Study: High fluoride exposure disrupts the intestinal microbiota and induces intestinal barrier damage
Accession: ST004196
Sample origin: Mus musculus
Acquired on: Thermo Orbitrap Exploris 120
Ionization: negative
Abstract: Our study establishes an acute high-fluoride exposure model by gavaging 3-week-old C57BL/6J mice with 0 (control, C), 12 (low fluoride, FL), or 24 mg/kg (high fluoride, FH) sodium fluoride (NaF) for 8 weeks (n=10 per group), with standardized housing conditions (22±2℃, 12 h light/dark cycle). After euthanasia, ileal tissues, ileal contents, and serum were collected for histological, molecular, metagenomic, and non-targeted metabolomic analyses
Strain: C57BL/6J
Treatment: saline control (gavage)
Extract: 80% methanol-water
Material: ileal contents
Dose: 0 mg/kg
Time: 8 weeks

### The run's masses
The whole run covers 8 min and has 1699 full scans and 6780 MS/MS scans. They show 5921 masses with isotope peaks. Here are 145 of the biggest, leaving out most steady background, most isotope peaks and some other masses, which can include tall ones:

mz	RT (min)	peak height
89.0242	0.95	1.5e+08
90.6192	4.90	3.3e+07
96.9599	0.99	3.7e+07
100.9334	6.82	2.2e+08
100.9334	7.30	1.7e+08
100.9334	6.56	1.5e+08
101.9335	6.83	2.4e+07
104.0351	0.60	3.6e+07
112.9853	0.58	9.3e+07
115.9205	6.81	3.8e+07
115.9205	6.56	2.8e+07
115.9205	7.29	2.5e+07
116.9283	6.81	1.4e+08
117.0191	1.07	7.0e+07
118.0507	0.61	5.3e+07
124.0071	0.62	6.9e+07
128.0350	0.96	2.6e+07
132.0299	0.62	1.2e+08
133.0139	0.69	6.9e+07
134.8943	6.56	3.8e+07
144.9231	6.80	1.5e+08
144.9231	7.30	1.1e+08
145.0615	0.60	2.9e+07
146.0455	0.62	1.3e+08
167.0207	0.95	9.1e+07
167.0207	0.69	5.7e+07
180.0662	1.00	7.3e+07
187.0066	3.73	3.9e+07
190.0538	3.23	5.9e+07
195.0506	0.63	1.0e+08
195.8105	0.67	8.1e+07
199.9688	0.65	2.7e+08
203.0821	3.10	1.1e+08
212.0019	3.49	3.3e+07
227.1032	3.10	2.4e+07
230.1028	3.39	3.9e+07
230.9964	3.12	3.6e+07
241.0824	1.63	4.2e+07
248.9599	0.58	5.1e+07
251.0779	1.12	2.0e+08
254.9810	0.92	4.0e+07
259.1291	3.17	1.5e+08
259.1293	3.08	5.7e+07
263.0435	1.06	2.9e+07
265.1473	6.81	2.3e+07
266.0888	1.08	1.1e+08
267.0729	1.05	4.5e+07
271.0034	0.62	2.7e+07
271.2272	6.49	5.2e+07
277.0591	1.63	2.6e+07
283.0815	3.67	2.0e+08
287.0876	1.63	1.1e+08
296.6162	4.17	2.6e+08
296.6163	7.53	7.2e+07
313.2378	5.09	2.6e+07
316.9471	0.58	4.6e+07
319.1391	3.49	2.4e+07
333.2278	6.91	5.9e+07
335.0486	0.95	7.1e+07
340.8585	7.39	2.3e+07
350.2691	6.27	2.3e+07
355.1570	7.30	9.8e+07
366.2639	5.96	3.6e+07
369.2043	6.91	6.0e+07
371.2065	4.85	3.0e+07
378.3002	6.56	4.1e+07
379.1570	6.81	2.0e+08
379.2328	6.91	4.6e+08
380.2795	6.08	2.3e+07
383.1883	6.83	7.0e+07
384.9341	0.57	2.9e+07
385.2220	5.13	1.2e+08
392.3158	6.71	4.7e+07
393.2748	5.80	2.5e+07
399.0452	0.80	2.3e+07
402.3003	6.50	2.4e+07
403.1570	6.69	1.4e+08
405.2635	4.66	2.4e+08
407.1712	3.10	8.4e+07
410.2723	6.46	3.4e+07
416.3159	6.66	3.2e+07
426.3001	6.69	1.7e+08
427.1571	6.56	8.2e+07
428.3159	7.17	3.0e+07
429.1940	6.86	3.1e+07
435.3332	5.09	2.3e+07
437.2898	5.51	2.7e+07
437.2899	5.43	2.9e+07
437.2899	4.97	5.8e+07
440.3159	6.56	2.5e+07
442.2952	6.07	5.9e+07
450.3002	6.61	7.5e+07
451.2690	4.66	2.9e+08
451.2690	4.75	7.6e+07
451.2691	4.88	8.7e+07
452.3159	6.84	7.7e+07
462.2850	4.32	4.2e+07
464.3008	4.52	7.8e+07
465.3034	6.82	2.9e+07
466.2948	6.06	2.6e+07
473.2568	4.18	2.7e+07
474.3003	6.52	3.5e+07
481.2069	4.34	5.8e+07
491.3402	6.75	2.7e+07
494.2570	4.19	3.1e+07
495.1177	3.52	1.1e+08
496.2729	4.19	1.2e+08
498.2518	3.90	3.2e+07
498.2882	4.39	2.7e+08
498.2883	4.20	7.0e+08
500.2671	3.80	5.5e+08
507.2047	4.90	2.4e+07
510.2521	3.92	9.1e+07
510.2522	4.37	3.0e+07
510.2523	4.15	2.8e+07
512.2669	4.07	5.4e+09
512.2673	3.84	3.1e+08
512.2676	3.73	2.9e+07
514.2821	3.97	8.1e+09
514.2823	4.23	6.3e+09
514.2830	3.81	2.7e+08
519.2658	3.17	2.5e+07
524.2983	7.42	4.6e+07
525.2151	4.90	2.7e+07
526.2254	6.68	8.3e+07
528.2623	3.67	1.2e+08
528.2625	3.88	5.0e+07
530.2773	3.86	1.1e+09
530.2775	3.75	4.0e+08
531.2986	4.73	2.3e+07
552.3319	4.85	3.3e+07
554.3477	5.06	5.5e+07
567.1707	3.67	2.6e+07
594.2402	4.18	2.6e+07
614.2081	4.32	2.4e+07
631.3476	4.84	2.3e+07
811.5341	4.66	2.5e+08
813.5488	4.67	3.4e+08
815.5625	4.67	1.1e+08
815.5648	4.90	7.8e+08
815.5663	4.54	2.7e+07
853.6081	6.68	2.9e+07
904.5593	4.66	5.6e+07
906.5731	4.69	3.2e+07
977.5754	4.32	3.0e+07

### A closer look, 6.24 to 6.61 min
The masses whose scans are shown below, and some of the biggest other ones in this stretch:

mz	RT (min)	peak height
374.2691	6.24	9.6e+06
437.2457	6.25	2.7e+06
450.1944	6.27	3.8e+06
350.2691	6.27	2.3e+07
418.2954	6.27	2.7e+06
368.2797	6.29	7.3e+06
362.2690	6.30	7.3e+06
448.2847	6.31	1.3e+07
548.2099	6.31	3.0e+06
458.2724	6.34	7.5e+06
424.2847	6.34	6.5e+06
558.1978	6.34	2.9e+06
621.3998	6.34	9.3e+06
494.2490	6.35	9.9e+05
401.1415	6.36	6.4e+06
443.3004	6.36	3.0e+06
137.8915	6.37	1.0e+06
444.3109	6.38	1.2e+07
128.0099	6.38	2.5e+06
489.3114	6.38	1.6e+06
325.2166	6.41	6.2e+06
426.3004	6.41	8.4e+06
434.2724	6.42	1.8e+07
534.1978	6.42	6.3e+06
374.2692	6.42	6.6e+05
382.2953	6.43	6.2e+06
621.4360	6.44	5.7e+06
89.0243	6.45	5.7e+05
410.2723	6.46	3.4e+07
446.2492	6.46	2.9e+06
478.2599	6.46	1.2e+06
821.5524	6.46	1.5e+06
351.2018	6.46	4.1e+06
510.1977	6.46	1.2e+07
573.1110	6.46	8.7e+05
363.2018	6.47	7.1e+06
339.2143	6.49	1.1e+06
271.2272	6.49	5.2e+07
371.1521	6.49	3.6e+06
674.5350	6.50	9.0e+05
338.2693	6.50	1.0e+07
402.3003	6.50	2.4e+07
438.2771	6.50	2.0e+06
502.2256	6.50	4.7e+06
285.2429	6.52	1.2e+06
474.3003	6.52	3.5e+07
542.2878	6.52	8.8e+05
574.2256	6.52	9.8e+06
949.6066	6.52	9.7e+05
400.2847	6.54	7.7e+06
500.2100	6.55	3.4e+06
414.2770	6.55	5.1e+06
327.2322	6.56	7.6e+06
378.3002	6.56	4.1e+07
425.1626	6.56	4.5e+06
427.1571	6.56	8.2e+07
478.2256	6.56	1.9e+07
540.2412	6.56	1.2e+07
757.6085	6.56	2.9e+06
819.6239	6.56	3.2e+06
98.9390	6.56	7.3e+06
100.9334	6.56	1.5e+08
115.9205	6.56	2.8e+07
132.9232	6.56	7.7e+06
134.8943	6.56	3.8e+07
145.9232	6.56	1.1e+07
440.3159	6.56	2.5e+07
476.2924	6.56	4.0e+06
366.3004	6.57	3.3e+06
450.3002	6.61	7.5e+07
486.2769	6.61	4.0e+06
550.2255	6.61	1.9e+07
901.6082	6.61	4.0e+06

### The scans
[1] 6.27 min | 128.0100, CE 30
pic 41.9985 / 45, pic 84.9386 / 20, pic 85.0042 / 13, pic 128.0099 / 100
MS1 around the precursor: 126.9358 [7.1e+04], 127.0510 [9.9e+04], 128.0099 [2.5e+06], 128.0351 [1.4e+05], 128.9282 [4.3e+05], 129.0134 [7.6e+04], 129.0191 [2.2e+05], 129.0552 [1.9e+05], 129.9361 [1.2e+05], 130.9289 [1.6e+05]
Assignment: Composition C3H2N3O3-; not identified further. Estimated probability 1.00.
Peak formulas, by exact mass:
m/z 41.9985 CNO- (C2H2N2O2 lost)
m/z 85.0042 C2HN2O2- (HNCO lost)
m/z 128.0099 C3H2N3O3- (precursor)

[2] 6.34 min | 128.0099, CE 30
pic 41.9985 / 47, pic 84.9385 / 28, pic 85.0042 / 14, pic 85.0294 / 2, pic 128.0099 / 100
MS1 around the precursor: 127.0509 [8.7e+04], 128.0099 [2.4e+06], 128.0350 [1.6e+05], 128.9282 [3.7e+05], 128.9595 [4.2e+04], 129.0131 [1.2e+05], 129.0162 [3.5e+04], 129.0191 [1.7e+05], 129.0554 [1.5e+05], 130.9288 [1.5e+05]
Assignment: Composition C3H2N3O3-; not identified further. Estimated probability 1.00.
Peak formulas, by exact mass:
m/z 41.9985 CNO- (C2H2N2O2 lost)
m/z 85.0042 C2HN2O2- (HNCO lost)
m/z 128.0099 C3H2N3O3- (precursor)

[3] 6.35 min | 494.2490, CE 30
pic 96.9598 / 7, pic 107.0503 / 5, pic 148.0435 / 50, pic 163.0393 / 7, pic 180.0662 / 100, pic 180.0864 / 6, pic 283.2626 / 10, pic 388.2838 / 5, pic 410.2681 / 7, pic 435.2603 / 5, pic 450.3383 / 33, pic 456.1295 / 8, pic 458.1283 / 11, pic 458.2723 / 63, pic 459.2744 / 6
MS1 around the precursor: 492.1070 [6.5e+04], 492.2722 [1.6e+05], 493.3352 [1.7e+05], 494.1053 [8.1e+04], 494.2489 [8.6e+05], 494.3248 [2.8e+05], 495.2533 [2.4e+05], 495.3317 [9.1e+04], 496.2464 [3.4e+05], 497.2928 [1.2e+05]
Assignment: Ion C27H41ClNO3S-, likely [M+Cl]- of C27H41NO3S; structure open. Estimated probability 0.78. Class: Carboxylic acids and derivatives. Another ion of the same compound would help confirm this.
Peak formulas, by exact mass:
m/z 107.0503 C7H7O-
m/z 148.0435 C5H10NO2S-
m/z 163.0393 C9H7O3-
m/z 180.0662 C9H10NO3-
m/z 388.2838 C24H38NO3- (C3H3ClS lost)
m/z 410.2681 C26H36NO3-
m/z 458.2723 C27H40NO3S- (HCl lost)

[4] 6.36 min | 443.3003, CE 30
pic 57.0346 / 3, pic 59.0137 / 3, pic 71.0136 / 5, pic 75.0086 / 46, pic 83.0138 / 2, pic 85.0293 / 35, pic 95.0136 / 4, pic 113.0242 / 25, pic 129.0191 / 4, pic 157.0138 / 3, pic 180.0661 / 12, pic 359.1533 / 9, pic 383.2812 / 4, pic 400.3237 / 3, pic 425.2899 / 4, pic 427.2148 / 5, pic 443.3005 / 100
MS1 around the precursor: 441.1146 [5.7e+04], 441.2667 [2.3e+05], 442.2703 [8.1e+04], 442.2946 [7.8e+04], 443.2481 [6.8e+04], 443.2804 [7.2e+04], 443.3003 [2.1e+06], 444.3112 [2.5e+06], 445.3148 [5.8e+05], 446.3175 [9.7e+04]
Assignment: Ion C24H43O7-, likely [M-H]- of C24H44O7; structure open. Estimated probability 0.99.
Peak formulas, by exact mass:
m/z 57.0346 C3H5O-
m/z 59.0137 C2H3O2-
m/z 71.0136 C3H3O2-
m/z 75.0086 C2H3O3-
m/z 83.0138 C4H3O2-
m/z 85.0293 C4H5O2-
m/z 95.0136 C5H3O2-
m/z 113.0242 C5H5O3-
m/z 129.0191 C5H5O4-
m/z 157.0138 C6H5O5-
m/z 425.2899 C24H41O6- (H2O lost)
m/z 443.3005 C24H43O7- (precursor)
Candidates for C24H44O7 [M-H]-, with the chance of each:
CCCCCCCCC=CCCCCCCCCOC1OC(C(=O)O)C(O)C(O)C1O (in silico) (15%)
something else (85%)

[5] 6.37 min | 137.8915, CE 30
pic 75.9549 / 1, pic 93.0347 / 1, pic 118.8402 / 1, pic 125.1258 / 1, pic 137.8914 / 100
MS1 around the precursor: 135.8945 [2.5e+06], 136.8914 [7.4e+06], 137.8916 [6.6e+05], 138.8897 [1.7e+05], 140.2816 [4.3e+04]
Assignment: Likely inorganic or metal-containing ion. This scan alone may not settle the call. Estimated probability 0.78.

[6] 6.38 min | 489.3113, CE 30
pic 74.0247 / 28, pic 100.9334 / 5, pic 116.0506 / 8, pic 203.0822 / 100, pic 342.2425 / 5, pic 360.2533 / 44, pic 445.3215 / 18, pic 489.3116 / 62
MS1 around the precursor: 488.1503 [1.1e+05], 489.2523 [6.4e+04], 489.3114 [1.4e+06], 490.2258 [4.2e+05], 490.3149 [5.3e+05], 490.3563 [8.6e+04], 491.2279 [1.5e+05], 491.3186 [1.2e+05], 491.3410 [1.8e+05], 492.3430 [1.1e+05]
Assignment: Likely the lipid FA 20:4 amide of tryptophan (C31H42N2O3, [M-H]-). Estimated probability 0.77.
Peak formulas, by exact mass:
m/z 74.0247 C2H4NO2-
m/z 116.0506 C8H6N-
m/z 203.0822 C11H11N2O2-
m/z 342.2425 C22H32NO2- (C9H9NO lost)
m/z 360.2533 C22H34NO3- (C9H7N lost)
m/z 445.3215 C30H41N2O- (CO2 lost)
m/z 489.3116 C31H41N2O3- (precursor)

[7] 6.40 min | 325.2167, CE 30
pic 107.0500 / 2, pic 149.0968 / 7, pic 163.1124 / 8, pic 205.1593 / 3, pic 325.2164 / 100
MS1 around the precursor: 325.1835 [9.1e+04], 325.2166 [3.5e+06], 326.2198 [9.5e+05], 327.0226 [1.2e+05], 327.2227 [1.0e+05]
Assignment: Ion C22H29O2-, likely [M-H]- of C22H30O2; structure open. Estimated probability 1.00. Class: Benzene and substituted derivatives.
Peak formulas, by exact mass:
m/z 107.0500 C7H7O-
m/z 149.0968 C10H13O- (C12H16O lost)
m/z 163.1124 C11H15O- (C11H14O lost)
m/z 205.1593 C14H21O- (C8H8O lost)
m/z 325.2164 C22H29O2- (precursor)
Candidates for C22H30O2 [M-H]-, with the chance of each:
Cc1cc(Cc2cc(C)cc(C(C)(C)C)c2O)c(O)c(C(C)C)c1 (15%)
2,4-ditert-butyl-6-[(2-hydroxy-5-methylphenyl)methyl]phenol, Cc1ccc(O)c(Cc2cc(C(C)(C)C)cc(C(C)(C)C)c2O)c1 (6%)
2,6-ditert-butyl-4-[(2-hydroxy-5-methylphenyl)methyl]phenol, Cc1ccc(O)c(Cc2cc(C(C)(C)C)c(O)c(C(C)(C)C)c2)c1 (3%)
something else (76%)

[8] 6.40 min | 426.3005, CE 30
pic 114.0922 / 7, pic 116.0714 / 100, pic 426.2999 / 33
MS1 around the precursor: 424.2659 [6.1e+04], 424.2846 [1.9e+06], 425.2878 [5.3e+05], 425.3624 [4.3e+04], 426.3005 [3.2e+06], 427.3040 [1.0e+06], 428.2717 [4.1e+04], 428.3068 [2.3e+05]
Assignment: [M-H]- of FA 22:6 amide of valine, C27H41NO3. Estimated probability 0.91.
Peak formulas, by exact mass:
m/z 114.0922 C6H12NO-
m/z 116.0714 C5H10NO2-
m/z 426.2999 C27H40NO3- (precursor)

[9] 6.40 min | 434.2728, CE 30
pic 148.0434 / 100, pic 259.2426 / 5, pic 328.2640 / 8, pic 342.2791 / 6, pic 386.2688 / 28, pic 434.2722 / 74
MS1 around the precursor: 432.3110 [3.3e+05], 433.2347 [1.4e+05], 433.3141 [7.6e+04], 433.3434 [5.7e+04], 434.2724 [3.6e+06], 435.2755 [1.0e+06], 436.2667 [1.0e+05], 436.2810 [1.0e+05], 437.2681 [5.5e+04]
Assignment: Composition C25H40NO3S-; not identified further. Estimated probability 1.00. Class: Carboxylic acids and derivatives.
Peak formulas, by exact mass:
m/z 148.0434 C5H10NO2S-
m/z 259.2426 C19H31- (C6H9NO3S lost)
m/z 328.2640 C22H34NO- (C3H6O2S lost)
m/z 342.2791 C23H36NO- (C2H4O2S lost)
m/z 386.2688 C24H36NO3- (CH4S lost)
m/z 434.2722 C25H40NO3S- (precursor)

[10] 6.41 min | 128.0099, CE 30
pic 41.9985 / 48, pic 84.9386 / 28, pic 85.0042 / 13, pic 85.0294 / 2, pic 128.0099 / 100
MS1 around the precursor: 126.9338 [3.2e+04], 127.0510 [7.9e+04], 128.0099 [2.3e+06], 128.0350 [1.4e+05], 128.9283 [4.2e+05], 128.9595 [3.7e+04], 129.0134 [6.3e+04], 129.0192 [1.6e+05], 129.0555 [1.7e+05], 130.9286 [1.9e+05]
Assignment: Composition C3H2N3O3-; not identified further. Estimated probability 1.00.
Peak formulas, by exact mass:
m/z 41.9985 CNO- (C2H2N2O2 lost)
m/z 85.0042 C2HN2O2- (HNCO lost)
m/z 128.0099 C3H2N3O3- (precursor)

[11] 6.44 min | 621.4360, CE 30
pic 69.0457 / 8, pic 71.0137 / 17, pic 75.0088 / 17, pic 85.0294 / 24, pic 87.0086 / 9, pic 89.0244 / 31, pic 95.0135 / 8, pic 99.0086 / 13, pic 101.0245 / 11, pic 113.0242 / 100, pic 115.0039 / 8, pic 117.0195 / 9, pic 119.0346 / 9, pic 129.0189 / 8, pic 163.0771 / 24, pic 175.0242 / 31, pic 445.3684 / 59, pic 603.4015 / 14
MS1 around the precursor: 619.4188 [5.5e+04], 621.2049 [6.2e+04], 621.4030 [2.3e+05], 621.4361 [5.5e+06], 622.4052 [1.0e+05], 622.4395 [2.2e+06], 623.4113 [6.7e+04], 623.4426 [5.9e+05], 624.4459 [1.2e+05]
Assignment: Best ion formula, uncertain: C36H61O8-. Estimated probability 0.50.
Peak formulas, by exact mass:
m/z 71.0137 C3H3O2-
m/z 75.0088 C2H3O3-
m/z 85.0294 C4H5O2-
m/z 87.0086 C3H3O3-
m/z 89.0244 C3H5O3-
m/z 95.0135 C5H3O2-
m/z 99.0086 C4H3O3-
m/z 101.0245 C4H5O3-
m/z 113.0242 C5H5O3-
m/z 115.0039 C4H3O4-
m/z 117.0195 C4H5O4-
m/z 119.0346 C4H7O4-
m/z 129.0189 C5H5O4-
m/z 175.0242 C6H7O6-
m/z 445.3684 C29H49O3- (C7H12O5 lost)

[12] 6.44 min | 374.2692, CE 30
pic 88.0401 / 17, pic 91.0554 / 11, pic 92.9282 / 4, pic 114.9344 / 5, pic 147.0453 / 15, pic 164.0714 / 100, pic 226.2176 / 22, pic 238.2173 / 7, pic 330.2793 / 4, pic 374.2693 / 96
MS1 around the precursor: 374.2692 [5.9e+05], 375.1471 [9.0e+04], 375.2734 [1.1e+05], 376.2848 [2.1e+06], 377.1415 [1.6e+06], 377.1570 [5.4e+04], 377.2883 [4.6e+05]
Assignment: N-Tetradecanoylphenylalanine, CCCCCCCCCCCCCC(=O)NC(Cc1ccccc1)C(=O)O or a close isomer (C23H37NO3, [M-H]-). Estimated probability 0.91. Class: Carboxylic acids and derivatives.
Peak formulas, by exact mass:
m/z 88.0401 C3H6NO2-
m/z 91.0554 C7H7-
m/z 147.0453 C9H7O2-
m/z 164.0714 C9H10NO2-
m/z 226.2176 C14H28NO- (C9H8O2 lost)
m/z 238.2173 C15H28NO- (C8H8O2 lost)
m/z 330.2793 C22H36NO- (CO2 lost)
m/z 374.2693 C23H36NO3- (precursor)
Candidates for C23H37NO3 [M-H]-, with the chance of each:
N-Tetradecanoylphenylalanine, CCCCCCCCCCCCCC(=O)NC(Cc1ccccc1)C(=O)O (47%)
something else (53%)

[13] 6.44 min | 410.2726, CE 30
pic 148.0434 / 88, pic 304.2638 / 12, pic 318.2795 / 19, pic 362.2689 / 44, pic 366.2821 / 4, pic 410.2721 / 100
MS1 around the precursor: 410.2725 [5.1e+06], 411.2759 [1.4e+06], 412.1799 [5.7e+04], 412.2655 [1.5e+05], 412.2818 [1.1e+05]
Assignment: Composition C23H40NO3S-; not identified further. Estimated probability 0.99. Class: Carboxylic acids and derivatives.
Peak formulas, by exact mass:
m/z 148.0434 C5H10NO2S-
m/z 304.2638 C20H34NO- (C3H6O2S lost)
m/z 318.2795 C21H36NO- (C2H4O2S lost)
m/z 362.2689 C22H36NO3- (CH4S lost)
m/z 366.2821 C22H40NOS- (CO2 lost)
m/z 410.2721 C23H40NO3S- (precursor)

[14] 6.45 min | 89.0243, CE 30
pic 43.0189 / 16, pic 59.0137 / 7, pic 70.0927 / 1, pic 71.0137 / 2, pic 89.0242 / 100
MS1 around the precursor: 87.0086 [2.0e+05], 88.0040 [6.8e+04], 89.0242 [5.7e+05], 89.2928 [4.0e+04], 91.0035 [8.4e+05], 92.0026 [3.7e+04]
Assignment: Composition C3H5O3-; not identified further. Estimated probability 1.00.
Peak formulas, by exact mass:
m/z 43.0189 C2H3O- (CH2O2 lost)
m/z 59.0137 C2H3O2- (CH2O lost)
m/z 71.0137 C3H3O2- (H2O lost)
m/z 89.0242 C3H5O3- (precursor)

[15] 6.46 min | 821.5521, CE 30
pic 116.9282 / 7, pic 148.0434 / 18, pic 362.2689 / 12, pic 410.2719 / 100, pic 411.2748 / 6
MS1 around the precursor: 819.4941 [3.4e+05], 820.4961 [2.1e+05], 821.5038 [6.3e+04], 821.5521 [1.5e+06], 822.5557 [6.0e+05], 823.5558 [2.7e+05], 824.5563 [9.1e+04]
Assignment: Elutes with scan 13, and together they fit one molecule, C23H41NO3S, as [M-H]- there and [2M-H]- here. That would make the ion C46H81N2O6S2-.
Peak formulas, by exact mass:
m/z 148.0434 C5H10NO2S-
m/z 362.2689 C22H36NO3-

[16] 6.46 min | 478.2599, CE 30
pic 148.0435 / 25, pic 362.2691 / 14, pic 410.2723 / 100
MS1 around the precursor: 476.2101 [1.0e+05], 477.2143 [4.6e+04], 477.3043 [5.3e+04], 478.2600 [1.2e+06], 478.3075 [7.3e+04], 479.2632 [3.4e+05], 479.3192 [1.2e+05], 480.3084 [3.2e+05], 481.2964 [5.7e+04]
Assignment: Comes out with scan 13, and together they fit one molecule, C23H41NO3S, as [M-H]- there and [M-H+HCOONa]- here. A weak lead: FA 18:2 amide of methionine, C23H41NO3S, [M-H+HCOONa]-. Another ion of the same compound would help confirm this. Estimated probability 0.53.
Peak formulas, by exact mass:
m/z 148.0435 C5H10NO2S-
m/z 362.2691 C22H36NO3- (C2H5NaO2S lost)
m/z 410.2723 C23H40NO3S- (CHNaO2 lost)

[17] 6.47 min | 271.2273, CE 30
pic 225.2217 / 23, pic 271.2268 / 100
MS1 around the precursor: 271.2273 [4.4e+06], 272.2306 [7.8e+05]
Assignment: Composition C16H31O3-; not identified further. Estimated probability 1.00. Class: Fatty Acyls.
Peak formulas, by exact mass:
m/z 225.2217 C15H29O- (CH2O2 lost)
m/z 271.2268 C16H31O3- (precursor)

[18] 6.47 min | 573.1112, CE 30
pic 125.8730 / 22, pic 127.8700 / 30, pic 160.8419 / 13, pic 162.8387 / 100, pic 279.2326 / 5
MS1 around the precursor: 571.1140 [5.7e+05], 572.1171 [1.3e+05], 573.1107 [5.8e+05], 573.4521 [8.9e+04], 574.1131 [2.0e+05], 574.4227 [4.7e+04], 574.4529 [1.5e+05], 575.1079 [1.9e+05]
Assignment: Likely inorganic or metal-containing ion. Estimated probability 0.65.

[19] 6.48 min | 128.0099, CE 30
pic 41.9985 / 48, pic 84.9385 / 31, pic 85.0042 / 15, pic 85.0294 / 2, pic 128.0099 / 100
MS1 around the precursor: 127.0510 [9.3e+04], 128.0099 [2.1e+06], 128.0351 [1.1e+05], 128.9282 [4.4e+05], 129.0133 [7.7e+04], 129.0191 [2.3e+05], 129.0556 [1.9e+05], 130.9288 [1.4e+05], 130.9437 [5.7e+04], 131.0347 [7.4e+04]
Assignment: Composition C3H2N3O3-; not identified further. Estimated probability 1.00.
Peak formulas, by exact mass:
m/z 41.9985 CNO- (C2H2N2O2 lost)
m/z 85.0042 C2HN2O2- (HNCO lost)
m/z 128.0099 C3H2N3O3- (precursor)

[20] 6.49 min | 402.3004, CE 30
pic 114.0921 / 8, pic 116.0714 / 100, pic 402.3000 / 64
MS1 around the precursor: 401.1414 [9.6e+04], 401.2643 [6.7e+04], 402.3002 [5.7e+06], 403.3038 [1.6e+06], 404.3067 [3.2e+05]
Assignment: Ion C25H40NO3-, likely [M-H]- of C25H41NO3; structure open. Estimated probability 0.97.
Peak formulas, by exact mass:
m/z 114.0921 C6H12NO-
m/z 116.0714 C5H10NO2-
m/z 402.3000 C25H40NO3- (precursor)

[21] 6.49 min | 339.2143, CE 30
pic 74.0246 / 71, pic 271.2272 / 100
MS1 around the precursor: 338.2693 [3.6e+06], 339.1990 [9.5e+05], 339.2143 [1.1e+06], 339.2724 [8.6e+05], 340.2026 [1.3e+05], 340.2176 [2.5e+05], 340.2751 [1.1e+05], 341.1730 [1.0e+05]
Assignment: Composition C17H32NaO5-; not identified further. Another ion of the same compound would help confirm this. Estimated probability 0.92.
Peak formulas, by exact mass:
m/z 271.2272 C16H31O3- (CHNaO2 lost)

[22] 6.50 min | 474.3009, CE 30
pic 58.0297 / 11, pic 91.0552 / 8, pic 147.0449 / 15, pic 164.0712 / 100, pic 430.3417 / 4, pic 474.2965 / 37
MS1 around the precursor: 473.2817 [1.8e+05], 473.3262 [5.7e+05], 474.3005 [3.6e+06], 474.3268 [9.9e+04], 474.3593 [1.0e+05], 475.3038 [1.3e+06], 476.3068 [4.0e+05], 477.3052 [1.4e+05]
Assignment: Composition C31H40NO3-; not identified further. Estimated probability 0.99. Class: Carboxylic acids and derivatives.
Peak formulas, by exact mass:
m/z 58.0297 C2H4NO-
m/z 91.0552 C7H7-
m/z 147.0449 C9H7O2-
m/z 164.0712 C9H10NO2-
m/z 474.2965 C31H40NO3- (precursor)

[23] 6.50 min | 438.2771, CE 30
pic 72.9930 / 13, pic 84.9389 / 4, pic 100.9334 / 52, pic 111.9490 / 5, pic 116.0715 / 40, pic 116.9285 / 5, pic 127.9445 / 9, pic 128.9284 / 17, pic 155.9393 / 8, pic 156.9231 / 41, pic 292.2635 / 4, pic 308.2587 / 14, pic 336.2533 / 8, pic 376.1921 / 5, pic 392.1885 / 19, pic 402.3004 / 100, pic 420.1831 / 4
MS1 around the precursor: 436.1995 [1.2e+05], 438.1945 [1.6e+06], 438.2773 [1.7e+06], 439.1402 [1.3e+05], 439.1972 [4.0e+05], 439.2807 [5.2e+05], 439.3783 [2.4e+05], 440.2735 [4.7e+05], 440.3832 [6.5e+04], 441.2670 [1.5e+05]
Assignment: Appears at about the same time as scan 20, and the two masses fit one molecule, C25H41NO3, as [M-H]- there and [M+Cl]- here. The ion is then C25H41ClNO3-.
Peak formulas, by exact mass:
m/z 72.9930 C2HO3-
m/z 116.0715 C5H10NO2-
m/z 292.2635 C19H34NO- (C6H7ClO2 lost)
m/z 308.2587 C19H34NO2- (C6H7ClO lost)
m/z 336.2533 C20H34NO3- (C5H7Cl lost)
m/z 402.3004 C25H40NO3- (HCl lost)

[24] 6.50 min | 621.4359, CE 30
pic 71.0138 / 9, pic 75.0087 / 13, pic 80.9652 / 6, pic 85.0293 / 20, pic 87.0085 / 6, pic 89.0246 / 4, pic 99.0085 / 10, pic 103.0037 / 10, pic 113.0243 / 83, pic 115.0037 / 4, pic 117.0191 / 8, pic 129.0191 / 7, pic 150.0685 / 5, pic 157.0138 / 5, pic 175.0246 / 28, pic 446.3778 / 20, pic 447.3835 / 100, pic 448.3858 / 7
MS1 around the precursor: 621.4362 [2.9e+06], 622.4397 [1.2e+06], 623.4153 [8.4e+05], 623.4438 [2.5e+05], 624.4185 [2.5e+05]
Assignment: Ion C36H61O8-, likely [M-H]- of C36H62O8; structure open. Estimated probability 0.97.
Peak formulas, by exact mass:
m/z 71.0138 C3H3O2-
m/z 75.0087 C2H3O3-
m/z 85.0293 C4H5O2-
m/z 87.0085 C3H3O3-
m/z 89.0246 C3H5O3-
m/z 99.0085 C4H3O3-
m/z 103.0037 C3H3O4-
m/z 113.0243 C5H5O3-
m/z 115.0037 C4H3O4-
m/z 117.0191 C4H5O4-
m/z 129.0191 C5H5O4-
m/z 157.0138 C6H5O5-
m/z 175.0246 C6H7O6-
m/z 447.3835 C29H51O3- (C7H10O5 lost)

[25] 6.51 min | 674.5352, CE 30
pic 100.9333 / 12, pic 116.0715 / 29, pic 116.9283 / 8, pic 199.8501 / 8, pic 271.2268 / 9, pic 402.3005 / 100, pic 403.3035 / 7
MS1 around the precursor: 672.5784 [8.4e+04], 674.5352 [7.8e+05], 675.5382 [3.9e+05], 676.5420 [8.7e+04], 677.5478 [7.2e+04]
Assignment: Candidate ion formulas, none certain: C41H72NO6-, score 0.74. If C41H72NO6-: fragments: 402.3005 C25H40NO3-, 271.2268 C16H31O3-, 116.0715 C5H10NO2-.

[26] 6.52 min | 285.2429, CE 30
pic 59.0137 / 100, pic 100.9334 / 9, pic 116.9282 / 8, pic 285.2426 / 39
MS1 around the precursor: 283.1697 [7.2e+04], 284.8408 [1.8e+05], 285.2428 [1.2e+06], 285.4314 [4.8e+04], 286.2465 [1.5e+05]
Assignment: Composition C17H33O3-; not identified further. Estimated probability 0.99. Class: Fatty Acyls.
Peak formulas, by exact mass:
m/z 59.0137 C2H3O2-
m/z 285.2426 C17H33O3- (precursor)

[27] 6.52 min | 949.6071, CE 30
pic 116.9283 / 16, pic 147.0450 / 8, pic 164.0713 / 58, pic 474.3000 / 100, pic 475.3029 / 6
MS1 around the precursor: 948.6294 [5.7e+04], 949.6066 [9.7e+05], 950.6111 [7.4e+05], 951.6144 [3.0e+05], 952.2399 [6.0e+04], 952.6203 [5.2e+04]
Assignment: Appears at about the same time as scan 22, and the two masses fit one molecule, C31H41NO3, as [M-H]- there and [2M-H]- here. So this ion is probably C62H81N2O6-.
Peak formulas, by exact mass:
m/z 147.0450 C9H7O2-
m/z 164.0713 C9H10NO2-
m/z 474.3000 C31H40NO3-

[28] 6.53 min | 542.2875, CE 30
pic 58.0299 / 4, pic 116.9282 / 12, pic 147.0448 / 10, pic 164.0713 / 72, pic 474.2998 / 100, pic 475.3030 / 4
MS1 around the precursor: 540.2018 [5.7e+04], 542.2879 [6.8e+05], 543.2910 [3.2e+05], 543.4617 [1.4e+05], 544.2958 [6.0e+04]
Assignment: Elutes with scan 22, and together they fit one molecule, C31H41NO3, as [M-H]- there and [M-H+HCOONa]- here. That would make the ion C32H41NNaO5-.
Peak formulas, by exact mass:
m/z 58.0299 C2H4NO-
m/z 147.0448 C9H7O2-
m/z 164.0713 C9H10NO2-
m/z 474.2998 C31H40NO3- (CHNaO2 lost)

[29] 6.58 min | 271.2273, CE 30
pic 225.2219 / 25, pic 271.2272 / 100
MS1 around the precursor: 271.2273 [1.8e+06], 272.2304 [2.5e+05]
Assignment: Composition C16H31O3-; not identified further. Estimated probability 1.00. Class: Fatty Acyls.
Peak formulas, by exact mass:
m/z 225.2219 C15H29O- (CH2O2 lost)
m/z 271.2272 C16H31O3- (precursor)

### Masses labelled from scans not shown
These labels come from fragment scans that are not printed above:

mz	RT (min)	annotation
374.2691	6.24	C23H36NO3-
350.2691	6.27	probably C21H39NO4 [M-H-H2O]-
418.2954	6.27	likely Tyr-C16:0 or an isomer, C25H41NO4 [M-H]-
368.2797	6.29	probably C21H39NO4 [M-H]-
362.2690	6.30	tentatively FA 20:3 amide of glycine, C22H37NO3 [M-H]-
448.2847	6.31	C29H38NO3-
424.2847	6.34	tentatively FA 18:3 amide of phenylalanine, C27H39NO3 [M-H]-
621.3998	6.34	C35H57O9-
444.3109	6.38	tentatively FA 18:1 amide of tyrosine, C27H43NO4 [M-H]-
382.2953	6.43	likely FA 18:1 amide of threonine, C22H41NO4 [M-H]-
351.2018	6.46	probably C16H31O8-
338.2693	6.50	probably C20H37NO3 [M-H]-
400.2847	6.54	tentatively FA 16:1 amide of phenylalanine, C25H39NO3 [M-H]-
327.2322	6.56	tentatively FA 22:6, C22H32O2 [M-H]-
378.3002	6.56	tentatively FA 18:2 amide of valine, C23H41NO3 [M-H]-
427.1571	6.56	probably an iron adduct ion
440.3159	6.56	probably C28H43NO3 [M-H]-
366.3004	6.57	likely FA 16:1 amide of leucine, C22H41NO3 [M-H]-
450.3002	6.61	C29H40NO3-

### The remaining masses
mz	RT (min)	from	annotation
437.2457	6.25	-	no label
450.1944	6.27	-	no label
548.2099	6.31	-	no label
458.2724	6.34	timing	probably [M-H]- of the molecule that gives 494.2490 (C27H41NO3S)
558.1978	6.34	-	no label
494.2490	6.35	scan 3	probably C27H41NO3S [M+Cl]-
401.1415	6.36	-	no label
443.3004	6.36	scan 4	probably C24H44O7 [M-H]-
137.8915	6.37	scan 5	probably an inorganic or metal-containing ion
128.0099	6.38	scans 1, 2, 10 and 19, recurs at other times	C3H2N3O3- (perhaps background, or a peak's tail)
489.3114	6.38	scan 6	likely FA 20:4 amide of tryptophan, C31H42N2O3 [M-H]-
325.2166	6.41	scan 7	probably C22H30O2 [M-H]-
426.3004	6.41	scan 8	FA 22:6 amide of valine, C27H41NO3 [M-H]-
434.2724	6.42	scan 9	C25H40NO3S-
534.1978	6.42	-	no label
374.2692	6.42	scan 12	N-Tetradecanoylphenylalanine or an isomer, C23H37NO3 [M-H]-
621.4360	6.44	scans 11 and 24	probably C36H62O8 [M-H]-
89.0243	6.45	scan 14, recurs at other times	C3H5O3- (perhaps background, or a peak's tail)
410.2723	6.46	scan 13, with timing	probably [M-H]- of the molecule that gives 478.2599 (tentatively FA 18:2 amide of methionine)
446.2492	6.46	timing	probably [M+Cl]- of the molecule that gives 478.2599 (tentatively FA 18:2 amide of methionine)
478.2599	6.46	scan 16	tentatively FA 18:2 amide of methionine, C23H41NO3S [M-H+HCOONa]-
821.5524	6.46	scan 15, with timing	probably [2M-H]- of the molecule that gives 478.2599 (tentatively FA 18:2 amide of methionine)
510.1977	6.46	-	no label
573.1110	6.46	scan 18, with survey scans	probably an isotope peak of 571.1142
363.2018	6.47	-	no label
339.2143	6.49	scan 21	probably C17H32NaO5-
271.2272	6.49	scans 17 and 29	C16H31O3-
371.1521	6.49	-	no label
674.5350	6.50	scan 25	no label
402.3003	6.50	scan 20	probably C25H41NO3 [M-H]-
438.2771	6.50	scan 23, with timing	probably [M+Cl]- of the molecule that gives 402.3003 (C25H41NO3)
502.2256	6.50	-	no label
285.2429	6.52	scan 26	C17H33O3-
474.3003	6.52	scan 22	C31H40NO3-, which with 542.2878 and 949.6066 fits [M-H]- of C31H41NO3
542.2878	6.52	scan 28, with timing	probably [M-H+HCOONa]- of the molecule that gives 474.3003 (C31H41NO3)
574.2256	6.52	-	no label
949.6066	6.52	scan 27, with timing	probably [2M-H]- of the molecule that gives 474.3003 (C31H41NO3)
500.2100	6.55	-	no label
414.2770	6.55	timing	probably [M+Cl]- of the molecule that gives 378.3002 (tentatively FA 18:2 amide of valine)
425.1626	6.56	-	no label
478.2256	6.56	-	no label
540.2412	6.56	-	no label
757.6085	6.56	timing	probably [2M-H]- of the molecule that gives 378.3002 (tentatively FA 18:2 amide of valine)
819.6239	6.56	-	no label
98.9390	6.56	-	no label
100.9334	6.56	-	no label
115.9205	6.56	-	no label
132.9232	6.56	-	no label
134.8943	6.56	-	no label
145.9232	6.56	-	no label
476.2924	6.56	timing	probably [M+Cl]- of the molecule that gives 440.3159 (C28H43NO3)
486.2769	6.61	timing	probably [M+Cl]- of the molecule that gives 450.3002 (C29H41NO3)
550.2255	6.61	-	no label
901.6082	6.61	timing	probably [2M-H]- of the molecule that gives 450.3002 (C29H41NO3)

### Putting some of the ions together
- At 6.35 min, 2 masses probably come from one molecule, C27H41NO3S: 494.2490 [M+Cl]- and 458.2724 [M-H]-.
- At 6.46 min, 4 masses probably come from one molecule, tentatively FA 18:2 amide of methionine (C23H41NO3S): 478.2599 [M-H+HCOONa]-, 410.2723 [M-H]-, 446.2492 [M+Cl]- and 821.5524 [2M-H]-.
- At 6.50 min, 2 masses probably come from one molecule, C25H41NO3: 402.3003 [M-H]- and 438.2771 [M+Cl]-.
- At 6.52 min, 3 masses probably come from one molecule, C31H41NO3: 474.3003 [M-H]-, 542.2878 [M-H+HCOONa]- and 949.6066 [2M-H]-.
- At 6.56 min, 3 masses probably come from one molecule, tentatively FA 18:2 amide of valine (C23H41NO3): 378.3002 [M-H]-, 414.2770 [M+Cl]- and 757.6085 [2M-H]-.
- At 6.56 min, 2 masses probably come from one molecule, C28H43NO3: 440.3159 [M-H]- and 476.2924 [M+Cl]-.
- At 6.61 min, 3 masses probably come from one molecule, C29H41NO3: 450.3002 [M-H]-, 486.2769 [M+Cl]- and 901.6082 [2M-H]-.